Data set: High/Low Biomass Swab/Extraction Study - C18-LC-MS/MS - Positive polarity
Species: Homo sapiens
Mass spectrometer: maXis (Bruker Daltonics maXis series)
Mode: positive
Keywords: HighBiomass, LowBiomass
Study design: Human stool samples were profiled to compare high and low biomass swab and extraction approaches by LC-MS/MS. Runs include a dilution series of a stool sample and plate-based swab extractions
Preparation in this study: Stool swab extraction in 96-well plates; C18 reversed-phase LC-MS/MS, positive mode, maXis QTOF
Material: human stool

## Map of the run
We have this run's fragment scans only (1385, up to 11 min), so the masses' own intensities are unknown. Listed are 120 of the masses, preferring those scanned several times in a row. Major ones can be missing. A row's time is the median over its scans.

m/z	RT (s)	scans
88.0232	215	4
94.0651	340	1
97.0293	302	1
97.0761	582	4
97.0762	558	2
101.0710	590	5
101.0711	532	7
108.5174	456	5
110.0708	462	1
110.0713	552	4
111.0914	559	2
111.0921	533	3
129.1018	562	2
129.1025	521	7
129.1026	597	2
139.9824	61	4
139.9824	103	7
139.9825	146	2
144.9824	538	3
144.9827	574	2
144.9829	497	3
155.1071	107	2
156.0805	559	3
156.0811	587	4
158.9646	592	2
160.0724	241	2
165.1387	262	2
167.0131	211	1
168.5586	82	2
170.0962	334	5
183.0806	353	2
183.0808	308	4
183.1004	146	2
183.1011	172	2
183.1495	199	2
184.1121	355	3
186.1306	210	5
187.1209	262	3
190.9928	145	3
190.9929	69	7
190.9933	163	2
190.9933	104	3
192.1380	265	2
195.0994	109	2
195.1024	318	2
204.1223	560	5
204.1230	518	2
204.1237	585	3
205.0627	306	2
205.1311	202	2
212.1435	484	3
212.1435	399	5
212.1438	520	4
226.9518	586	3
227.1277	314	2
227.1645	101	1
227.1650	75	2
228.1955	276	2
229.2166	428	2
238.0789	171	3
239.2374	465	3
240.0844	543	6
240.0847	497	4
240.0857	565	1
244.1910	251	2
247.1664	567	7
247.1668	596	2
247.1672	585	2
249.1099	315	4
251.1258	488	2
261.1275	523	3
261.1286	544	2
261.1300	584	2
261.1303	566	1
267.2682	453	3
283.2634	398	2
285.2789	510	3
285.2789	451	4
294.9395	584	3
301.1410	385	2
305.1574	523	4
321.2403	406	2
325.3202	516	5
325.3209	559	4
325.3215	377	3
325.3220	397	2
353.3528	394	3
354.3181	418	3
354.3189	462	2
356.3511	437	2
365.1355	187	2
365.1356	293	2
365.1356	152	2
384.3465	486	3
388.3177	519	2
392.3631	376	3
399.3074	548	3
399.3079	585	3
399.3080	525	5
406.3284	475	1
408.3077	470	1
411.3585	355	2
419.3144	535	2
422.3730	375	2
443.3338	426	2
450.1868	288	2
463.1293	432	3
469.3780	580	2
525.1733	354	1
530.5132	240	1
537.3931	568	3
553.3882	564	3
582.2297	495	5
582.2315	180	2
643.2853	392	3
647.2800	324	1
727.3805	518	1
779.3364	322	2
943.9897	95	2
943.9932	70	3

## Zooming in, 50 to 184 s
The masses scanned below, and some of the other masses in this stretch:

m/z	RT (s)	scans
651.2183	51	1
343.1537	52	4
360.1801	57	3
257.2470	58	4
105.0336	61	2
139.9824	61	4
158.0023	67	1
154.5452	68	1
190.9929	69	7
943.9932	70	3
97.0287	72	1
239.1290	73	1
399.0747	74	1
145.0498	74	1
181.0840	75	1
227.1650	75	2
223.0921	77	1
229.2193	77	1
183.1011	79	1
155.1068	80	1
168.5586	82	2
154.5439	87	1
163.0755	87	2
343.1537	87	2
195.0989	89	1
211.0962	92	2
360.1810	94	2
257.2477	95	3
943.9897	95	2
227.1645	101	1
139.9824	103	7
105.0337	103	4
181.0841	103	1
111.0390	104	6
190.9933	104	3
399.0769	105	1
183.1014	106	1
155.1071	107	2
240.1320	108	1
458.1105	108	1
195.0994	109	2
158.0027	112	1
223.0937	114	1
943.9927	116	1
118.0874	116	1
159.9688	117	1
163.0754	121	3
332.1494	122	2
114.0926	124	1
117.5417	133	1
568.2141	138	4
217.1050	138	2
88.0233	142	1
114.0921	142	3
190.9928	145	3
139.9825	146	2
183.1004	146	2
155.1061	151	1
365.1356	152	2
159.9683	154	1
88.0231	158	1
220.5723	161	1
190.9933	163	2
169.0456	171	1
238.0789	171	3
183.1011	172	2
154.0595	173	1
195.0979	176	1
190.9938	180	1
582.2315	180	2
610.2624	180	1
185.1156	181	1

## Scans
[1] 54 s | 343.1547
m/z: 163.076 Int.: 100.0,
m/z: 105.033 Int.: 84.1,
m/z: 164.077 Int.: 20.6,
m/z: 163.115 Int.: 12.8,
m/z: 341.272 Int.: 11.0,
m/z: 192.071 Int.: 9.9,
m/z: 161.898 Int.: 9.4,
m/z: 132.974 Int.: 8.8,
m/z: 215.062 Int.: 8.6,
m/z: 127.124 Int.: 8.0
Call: Tentatively Di(propylene glycol) dibenzoate, CC(COCC(C)OC(=O)c1ccccc1)OC(=O)c1ccccc1 or a related isomer (C20H22O5, [M+H]+). Confidence 0.58.
Peaks:
  163.076 = C10H11O2+
  105.033 = C7H5O+
Structure candidates for C20H22O5 [M+H]+, most likely first:
  Di(propylene glycol) dibenzoate, CC(COCC(C)OC(=O)c1ccccc1)OC(=O)c1ccccc1: 0.40
  2-(2-benzoyloxypropoxy)propyl benzoate, CC(COC(=O)c1ccccc1)OCC(C)OC(=O)c1ccccc1: 0.22
  3-(3-benzoyloxypropoxy)propyl benzoate, O=C(OCCCOCCCOC(=O)c1ccccc1)c1ccccc1: 0.09
  3-(2-benzoyloxypropoxy)propyl benzoate, CC(COCCCOC(=O)c1ccccc1)OC(=O)c1ccccc1: 0.03
  not listed: 0.26

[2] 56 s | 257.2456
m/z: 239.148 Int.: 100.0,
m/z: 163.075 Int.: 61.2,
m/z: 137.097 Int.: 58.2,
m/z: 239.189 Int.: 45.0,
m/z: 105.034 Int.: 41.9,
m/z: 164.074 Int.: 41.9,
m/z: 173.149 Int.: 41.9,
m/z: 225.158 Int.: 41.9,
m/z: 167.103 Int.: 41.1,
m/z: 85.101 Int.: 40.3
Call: Small ions: 85.101 C6H13+.

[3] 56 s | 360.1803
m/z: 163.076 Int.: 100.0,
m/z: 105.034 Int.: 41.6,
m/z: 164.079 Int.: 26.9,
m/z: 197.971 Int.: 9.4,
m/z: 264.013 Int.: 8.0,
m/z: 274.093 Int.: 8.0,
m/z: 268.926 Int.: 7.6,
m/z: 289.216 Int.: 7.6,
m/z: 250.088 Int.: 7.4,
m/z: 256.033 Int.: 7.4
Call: Tentative composition C20H26NO5+. Confidence 0.87.
Peaks:
  163.076 = C10H11O2+
  105.034 = C7H5O+

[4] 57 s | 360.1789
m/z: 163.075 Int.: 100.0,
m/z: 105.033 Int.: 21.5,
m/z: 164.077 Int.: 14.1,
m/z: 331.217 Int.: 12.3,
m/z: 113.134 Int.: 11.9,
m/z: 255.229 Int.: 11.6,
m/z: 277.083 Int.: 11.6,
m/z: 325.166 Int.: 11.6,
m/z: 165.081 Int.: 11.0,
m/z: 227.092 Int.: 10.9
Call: C20H26NO5+; most likely C20H25NO5 as [M+H]+. No structure assigned. A better scan would help confirm this. Confidence 0.75.
Peaks:
  227.092 = C11H15O5+
  163.075 = C10H11O2+
  113.134 = C8H17+
  105.033 = C7H5O+

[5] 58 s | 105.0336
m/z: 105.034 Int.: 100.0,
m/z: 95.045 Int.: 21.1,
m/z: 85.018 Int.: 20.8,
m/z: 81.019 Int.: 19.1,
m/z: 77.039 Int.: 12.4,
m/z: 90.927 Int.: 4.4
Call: Tentative composition C7H5O+.

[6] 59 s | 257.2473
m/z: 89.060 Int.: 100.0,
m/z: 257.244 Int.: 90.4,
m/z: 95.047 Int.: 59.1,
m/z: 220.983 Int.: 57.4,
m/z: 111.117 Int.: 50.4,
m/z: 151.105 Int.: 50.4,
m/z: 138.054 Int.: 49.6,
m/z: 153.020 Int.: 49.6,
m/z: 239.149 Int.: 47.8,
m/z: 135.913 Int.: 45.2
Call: Small ions: 111.117 C8H15+, 89.060 C4H9O2+.

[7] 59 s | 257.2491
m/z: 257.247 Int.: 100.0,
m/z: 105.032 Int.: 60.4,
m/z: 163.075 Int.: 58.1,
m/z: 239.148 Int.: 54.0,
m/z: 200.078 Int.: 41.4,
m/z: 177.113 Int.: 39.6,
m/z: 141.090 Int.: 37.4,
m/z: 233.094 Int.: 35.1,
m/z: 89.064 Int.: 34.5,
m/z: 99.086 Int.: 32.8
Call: Tentative composition C16H33O2+. A better scan would help confirm this. Some main peaks are unassigned, so the spectrum may be mixed.

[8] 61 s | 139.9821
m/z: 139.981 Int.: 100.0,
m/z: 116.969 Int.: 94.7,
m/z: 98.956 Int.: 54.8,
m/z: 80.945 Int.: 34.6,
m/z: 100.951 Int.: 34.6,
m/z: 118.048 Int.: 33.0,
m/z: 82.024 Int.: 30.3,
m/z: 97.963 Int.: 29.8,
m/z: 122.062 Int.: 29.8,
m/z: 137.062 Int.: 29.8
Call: No annotation.

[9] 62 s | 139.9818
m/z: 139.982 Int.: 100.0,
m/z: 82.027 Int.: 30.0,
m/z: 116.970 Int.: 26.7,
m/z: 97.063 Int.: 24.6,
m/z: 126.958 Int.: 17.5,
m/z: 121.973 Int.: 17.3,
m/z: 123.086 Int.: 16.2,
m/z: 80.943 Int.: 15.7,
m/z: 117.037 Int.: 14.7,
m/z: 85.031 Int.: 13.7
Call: Reads as inorganic or metal-containing ion. A better scan would help confirm this. Confidence 0.69.

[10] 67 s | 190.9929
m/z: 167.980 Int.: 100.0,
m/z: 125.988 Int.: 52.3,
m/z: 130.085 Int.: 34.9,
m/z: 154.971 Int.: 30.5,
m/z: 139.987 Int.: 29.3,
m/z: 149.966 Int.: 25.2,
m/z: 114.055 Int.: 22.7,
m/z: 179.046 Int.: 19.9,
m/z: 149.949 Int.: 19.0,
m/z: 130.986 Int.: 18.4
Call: Neutral losses: 2 H2O to 154.971.

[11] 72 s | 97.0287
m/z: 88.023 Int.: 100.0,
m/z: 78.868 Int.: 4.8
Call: Tentative composition C5H5O2+. May be an in-source fragment. Some main peaks are unassigned, so the spectrum may be mixed.

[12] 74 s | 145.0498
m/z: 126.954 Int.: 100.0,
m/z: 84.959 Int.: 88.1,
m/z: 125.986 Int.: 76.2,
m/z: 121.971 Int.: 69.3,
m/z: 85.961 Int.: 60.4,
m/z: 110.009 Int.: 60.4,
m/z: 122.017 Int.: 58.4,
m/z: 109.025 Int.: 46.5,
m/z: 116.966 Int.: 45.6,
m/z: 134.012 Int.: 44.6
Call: Tentative composition C6H9O4+. Some main peaks are unassigned, so the spectrum may be mixed.

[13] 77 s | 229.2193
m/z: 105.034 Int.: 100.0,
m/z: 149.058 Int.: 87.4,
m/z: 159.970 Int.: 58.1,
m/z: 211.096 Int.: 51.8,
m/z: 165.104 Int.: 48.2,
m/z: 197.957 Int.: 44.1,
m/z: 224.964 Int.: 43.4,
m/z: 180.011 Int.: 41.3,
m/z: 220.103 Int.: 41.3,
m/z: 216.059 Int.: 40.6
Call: No annotation.

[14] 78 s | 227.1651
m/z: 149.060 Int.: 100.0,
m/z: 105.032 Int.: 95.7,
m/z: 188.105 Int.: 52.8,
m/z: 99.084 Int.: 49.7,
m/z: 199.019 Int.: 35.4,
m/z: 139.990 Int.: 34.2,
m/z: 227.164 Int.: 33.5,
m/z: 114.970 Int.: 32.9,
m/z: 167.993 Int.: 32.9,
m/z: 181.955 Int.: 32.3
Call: Tentative composition C13H23O3+. A better scan would help confirm this. Some main peaks are unassigned, so the spectrum may be mixed.

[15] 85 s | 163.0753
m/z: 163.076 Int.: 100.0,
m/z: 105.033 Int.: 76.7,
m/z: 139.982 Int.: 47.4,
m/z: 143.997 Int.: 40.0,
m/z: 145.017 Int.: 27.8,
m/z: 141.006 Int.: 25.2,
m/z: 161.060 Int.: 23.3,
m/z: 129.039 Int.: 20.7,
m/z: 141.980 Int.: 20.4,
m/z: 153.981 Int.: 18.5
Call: Tentative composition C10H11O2+. May be an in-source fragment. Some main peaks are unassigned, so the spectrum may be mixed.

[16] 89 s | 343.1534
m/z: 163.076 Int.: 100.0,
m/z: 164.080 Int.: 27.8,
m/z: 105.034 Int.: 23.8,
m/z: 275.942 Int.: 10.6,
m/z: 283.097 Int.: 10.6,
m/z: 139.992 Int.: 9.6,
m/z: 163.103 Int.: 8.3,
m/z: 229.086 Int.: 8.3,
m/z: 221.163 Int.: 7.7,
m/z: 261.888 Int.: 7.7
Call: Tentatively Di(propylene glycol) dibenzoate, CC(COCC(C)OC(=O)c1ccccc1)OC(=O)c1ccccc1 (C20H22O5, [M+H]+). Confidence 0.54.
Peaks:
  283.097 = C17H15O4+
  229.086 = C14H13O3+
  163.076 = C10H11O2+
  105.034 = C7H5O+
Structure candidates for C20H22O5 [M+H]+, most likely first:
  Di(propylene glycol) dibenzoate, CC(COCC(C)OC(=O)c1ccccc1)OC(=O)c1ccccc1: 0.54
  2-(2-benzoyloxypropoxy)propyl benzoate, CC(COC(=O)c1ccccc1)OCC(C)OC(=O)c1ccccc1: 0.07
  3-(3-benzoyloxypropoxy)propyl benzoate, O=C(OCCCOCCCOC(=O)c1ccccc1)c1ccccc1: 0.05
  not listed: 0.34

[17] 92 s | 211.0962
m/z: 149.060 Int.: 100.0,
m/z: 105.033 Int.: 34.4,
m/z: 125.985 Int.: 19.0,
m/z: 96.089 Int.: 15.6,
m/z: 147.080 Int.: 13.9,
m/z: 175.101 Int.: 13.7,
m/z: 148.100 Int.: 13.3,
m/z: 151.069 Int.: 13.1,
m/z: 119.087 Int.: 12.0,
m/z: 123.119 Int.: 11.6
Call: Tentative composition C11H15O4+. Confidence 0.71.
Peaks:
  149.060 = C9H9O2+
  147.080 = C10H11O+
  119.087 = C9H11+
  105.033 = C7H5O+
Structure candidates for C11H14O4 [M+H]+, most likely first:
  2-(2-Hydroxyethoxy)ethyl benzoate, O=C(OCCOCCO)c1ccccc1: 0.13
  not listed: 0.87

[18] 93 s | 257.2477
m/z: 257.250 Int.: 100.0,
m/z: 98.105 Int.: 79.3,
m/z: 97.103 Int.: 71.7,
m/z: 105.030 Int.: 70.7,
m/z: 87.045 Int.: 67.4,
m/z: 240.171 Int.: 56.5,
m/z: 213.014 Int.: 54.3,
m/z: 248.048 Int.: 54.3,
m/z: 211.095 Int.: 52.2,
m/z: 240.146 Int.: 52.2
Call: Tentative composition C16H33O2+. Some main peaks are unassigned, so the spectrum may be mixed.

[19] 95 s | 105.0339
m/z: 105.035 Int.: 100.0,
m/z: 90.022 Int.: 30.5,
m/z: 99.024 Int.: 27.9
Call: The ion is C7H5O+. A better scan would help confirm this.

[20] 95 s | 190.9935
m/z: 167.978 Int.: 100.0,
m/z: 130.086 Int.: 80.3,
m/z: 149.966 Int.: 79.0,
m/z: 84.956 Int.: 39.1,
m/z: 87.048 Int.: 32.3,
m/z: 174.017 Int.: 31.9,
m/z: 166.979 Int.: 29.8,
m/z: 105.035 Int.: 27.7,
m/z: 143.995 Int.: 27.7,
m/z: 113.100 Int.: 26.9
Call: No annotation.

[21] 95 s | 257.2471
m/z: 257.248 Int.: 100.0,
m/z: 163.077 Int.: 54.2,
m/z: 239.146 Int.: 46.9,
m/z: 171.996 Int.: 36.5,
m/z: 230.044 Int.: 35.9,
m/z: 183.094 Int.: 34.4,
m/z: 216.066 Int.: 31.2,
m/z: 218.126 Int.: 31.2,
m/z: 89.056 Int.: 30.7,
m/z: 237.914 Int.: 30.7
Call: Tentative composition C16H33O2+. A better scan would help confirm this. Some main peaks are unassigned, so the spectrum may be mixed.

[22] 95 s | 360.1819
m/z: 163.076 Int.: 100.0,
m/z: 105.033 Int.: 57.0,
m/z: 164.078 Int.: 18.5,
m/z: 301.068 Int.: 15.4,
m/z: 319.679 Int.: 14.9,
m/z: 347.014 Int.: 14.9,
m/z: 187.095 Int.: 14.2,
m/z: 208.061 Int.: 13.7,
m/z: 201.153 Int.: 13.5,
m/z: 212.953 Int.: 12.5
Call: Tentative composition C20H26NO5+.

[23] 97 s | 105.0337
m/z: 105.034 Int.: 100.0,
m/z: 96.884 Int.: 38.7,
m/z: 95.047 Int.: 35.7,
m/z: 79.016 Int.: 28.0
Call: Tentative composition C7H5O+. A better scan would help confirm this. Some main peaks are unassigned, so the spectrum may be mixed.

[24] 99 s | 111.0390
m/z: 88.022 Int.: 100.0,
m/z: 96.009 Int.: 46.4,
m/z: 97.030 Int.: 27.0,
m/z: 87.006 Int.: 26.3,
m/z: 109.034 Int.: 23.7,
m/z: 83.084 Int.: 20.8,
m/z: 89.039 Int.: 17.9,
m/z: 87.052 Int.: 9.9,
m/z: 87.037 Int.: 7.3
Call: Not annotated.

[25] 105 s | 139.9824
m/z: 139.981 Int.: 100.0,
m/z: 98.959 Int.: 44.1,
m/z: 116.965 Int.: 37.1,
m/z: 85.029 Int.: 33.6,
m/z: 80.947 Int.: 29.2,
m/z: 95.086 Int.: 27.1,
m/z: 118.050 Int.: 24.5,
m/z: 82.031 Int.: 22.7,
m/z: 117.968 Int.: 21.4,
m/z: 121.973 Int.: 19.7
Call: Neutral losses: H2O to 121.973.

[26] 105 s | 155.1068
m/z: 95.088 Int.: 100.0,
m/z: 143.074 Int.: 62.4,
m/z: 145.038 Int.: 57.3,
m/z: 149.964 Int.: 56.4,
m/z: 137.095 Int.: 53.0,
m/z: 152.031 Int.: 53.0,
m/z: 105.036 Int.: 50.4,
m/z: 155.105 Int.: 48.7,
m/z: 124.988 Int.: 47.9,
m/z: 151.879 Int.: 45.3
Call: C9H15O2+; most likely C9H14O2 as [M+H]+. No structure assigned. Some main peaks are unassigned, so the spectrum may be mixed.

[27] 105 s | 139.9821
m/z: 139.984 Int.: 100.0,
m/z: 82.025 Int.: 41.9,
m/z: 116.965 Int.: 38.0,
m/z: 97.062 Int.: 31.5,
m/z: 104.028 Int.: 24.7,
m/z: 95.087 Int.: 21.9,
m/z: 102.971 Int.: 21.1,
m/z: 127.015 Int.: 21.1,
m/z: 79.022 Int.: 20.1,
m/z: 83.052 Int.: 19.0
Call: Unassigned.

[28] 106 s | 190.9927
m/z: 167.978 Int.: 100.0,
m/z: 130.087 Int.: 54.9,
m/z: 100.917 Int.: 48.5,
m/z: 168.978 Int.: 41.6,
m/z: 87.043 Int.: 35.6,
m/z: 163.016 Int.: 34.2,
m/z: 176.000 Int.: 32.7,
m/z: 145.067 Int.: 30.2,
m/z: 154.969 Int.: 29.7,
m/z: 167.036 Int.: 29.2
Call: No annotation.

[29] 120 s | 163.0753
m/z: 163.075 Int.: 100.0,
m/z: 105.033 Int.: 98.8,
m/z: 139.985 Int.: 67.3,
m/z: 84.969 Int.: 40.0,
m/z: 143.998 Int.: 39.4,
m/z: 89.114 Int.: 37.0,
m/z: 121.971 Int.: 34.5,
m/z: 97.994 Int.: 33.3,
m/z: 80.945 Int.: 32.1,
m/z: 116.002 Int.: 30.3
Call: Tentative composition C10H11O2+. May be an in-source fragment. Some main peaks are unassigned, so the spectrum may be mixed.

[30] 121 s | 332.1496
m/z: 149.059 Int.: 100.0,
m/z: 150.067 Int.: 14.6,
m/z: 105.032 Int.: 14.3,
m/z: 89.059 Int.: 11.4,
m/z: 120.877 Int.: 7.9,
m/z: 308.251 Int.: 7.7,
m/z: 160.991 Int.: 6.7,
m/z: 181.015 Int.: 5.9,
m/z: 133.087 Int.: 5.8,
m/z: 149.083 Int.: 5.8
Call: Tentative composition C18H22NO5+. Confidence 0.79.
Peaks:
  149.083 = C6H13O4+
  149.059 = C9H9O2+

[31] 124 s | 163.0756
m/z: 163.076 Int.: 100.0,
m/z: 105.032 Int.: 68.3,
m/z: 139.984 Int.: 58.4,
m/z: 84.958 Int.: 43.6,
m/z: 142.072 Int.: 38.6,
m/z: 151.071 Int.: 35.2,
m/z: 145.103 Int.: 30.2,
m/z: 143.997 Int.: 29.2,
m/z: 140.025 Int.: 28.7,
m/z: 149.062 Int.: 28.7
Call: Tentative composition C10H11O2+. A better scan would help confirm this. Some main peaks are unassigned, so the spectrum may be mixed.

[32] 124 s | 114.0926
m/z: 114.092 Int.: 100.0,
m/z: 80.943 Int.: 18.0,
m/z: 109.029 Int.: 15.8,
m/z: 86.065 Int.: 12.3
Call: The ion is C6H12NO+. A better scan would help confirm this.

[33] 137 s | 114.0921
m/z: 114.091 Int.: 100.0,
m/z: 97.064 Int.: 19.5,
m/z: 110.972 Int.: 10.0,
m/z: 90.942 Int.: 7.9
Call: The ion is C6H12NO+. Confidence 0.91.
Peaks:
  114.091 = C6H12NO+ (precursor)
  97.064 = C6H9O+

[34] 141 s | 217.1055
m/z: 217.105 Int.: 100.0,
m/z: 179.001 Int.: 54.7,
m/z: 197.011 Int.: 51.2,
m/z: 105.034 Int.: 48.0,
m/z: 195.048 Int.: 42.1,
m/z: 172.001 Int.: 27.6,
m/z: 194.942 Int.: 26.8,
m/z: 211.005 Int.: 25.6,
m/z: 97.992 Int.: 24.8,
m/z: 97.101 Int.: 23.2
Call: Tentative composition C10H17O5+. Another ion of the same compound would help confirm this. Some main peaks are unassigned, so the spectrum may be mixed.

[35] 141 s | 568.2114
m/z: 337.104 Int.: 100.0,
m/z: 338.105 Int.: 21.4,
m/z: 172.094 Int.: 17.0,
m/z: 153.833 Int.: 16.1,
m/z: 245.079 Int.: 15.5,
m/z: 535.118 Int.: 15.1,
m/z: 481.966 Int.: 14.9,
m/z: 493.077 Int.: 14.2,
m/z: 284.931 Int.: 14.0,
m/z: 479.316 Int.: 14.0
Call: Not annotated.

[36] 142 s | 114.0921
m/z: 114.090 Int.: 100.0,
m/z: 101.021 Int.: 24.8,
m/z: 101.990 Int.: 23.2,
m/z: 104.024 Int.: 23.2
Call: The ion is C6H12NO+. A better scan would help confirm this.

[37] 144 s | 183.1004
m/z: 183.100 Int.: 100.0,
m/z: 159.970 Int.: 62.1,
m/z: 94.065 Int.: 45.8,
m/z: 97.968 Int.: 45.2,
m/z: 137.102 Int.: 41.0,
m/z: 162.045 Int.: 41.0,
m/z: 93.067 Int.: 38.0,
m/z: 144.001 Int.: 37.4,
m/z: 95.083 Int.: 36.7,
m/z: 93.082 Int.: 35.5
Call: The ion is C10H15O3+. A better scan would help confirm this. Some main peaks are unassigned, so the spectrum may be mixed.

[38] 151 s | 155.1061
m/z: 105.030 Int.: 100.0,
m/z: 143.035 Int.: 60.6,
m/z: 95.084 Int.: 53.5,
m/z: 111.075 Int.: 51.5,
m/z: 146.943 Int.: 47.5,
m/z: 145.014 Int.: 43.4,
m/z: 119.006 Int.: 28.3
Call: Tentative composition C9H15O2+. A better scan would help confirm this. Some main peaks are unassigned, so the spectrum may be mixed.

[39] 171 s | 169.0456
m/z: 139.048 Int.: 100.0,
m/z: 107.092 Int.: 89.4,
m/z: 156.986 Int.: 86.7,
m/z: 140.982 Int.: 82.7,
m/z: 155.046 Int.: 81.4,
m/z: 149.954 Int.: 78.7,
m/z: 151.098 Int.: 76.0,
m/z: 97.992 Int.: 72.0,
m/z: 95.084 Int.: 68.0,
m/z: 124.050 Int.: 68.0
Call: No annotation.

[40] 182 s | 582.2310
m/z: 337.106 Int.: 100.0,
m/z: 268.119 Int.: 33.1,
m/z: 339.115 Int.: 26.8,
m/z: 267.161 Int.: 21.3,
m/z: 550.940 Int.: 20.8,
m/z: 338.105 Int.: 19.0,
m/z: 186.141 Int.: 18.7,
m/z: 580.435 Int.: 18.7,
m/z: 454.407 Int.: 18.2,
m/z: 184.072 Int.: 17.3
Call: Candidate ion formulas, none certain: C38H32NO5+, score 0.09.

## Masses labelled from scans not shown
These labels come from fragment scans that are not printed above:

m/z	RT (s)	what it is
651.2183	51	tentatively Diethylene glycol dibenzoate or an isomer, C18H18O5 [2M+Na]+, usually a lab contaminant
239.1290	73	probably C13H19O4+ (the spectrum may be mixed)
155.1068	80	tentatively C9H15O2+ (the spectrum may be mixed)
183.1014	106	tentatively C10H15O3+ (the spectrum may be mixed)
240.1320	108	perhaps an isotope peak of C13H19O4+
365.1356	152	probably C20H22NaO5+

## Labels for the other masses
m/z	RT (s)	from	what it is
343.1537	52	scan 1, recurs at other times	tentatively Di(propylene glycol) dibenzoate or an isomer, C20H22O5 [M+H]+, usually a lab contaminant (perhaps background, or a peak's tail)
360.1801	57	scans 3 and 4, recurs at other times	probably C20H25NO5 [M+H]+ (perhaps background, or a peak's tail)
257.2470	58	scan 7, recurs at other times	tentatively C16H33O2+ (the spectrum may be mixed) (perhaps background, or a peak's tail)
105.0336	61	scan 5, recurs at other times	tentatively C7H5O+ (perhaps background, or a peak's tail)
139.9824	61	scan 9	probably an inorganic or metal-containing ion
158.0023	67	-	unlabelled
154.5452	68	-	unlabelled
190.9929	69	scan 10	unlabelled
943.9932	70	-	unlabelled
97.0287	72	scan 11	tentatively C5H5O2+ (the spectrum may be mixed)
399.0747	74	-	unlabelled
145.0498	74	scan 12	tentatively C6H9O4+ (the spectrum may be mixed)
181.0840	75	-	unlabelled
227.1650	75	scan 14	tentatively C13H23O3+ (the spectrum may be mixed)
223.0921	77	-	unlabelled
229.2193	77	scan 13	unlabelled
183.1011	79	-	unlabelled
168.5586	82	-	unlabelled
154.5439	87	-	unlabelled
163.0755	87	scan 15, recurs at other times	tentatively C10H11O2+ (the spectrum may be mixed) (perhaps background, or a peak's tail)
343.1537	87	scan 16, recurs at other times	tentatively Di(propylene glycol) dibenzoate, C20H22O5 [M+H]+, usually a lab contaminant (perhaps background, or a peak's tail)
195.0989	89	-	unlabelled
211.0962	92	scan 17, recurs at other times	tentatively C11H15O4+ (perhaps background, or a peak's tail)
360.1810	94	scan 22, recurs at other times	tentatively C20H26NO5+ (perhaps background, or a peak's tail)
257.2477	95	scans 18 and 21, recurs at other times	tentatively C16H33O2+ (the spectrum may be mixed) (perhaps background, or a peak's tail)
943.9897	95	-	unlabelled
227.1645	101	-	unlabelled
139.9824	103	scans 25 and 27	unlabelled
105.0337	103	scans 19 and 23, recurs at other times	probably C7H5O+ (perhaps background, or a peak's tail)
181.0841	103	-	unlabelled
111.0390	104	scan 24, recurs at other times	unlabelled (perhaps background, or a peak's tail)
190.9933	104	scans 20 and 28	unlabelled
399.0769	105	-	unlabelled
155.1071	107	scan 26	probably C9H14O2 [M+H]+ (the spectrum may be mixed)
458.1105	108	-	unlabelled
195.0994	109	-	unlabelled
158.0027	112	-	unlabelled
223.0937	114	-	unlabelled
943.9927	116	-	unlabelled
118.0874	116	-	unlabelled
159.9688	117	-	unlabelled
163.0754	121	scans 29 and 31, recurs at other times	tentatively C10H11O2+ (the spectrum may be mixed) (perhaps background, or a peak's tail)
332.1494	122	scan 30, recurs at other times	tentatively C18H22NO5+ (perhaps background, or a peak's tail)
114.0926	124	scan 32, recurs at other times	probably C6H12NO+ (perhaps background, or a peak's tail)
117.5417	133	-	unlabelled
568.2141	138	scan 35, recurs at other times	unlabelled (perhaps background, or a peak's tail)
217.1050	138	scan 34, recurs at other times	tentatively C10H17O5+ (the spectrum may be mixed) (perhaps background, or a peak's tail)
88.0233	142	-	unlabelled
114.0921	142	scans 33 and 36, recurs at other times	C6H12NO+ (perhaps background, or a peak's tail)
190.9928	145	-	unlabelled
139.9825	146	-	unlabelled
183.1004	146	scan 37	probably C10H15O3+ (the spectrum may be mixed)
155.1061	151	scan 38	tentatively C9H15O2+ (the spectrum may be mixed)
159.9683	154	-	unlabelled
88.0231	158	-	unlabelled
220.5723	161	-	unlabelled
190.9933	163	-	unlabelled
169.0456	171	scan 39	unlabelled
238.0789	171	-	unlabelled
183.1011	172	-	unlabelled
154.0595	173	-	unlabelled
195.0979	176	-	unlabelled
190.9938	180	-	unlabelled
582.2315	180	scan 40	unlabelled
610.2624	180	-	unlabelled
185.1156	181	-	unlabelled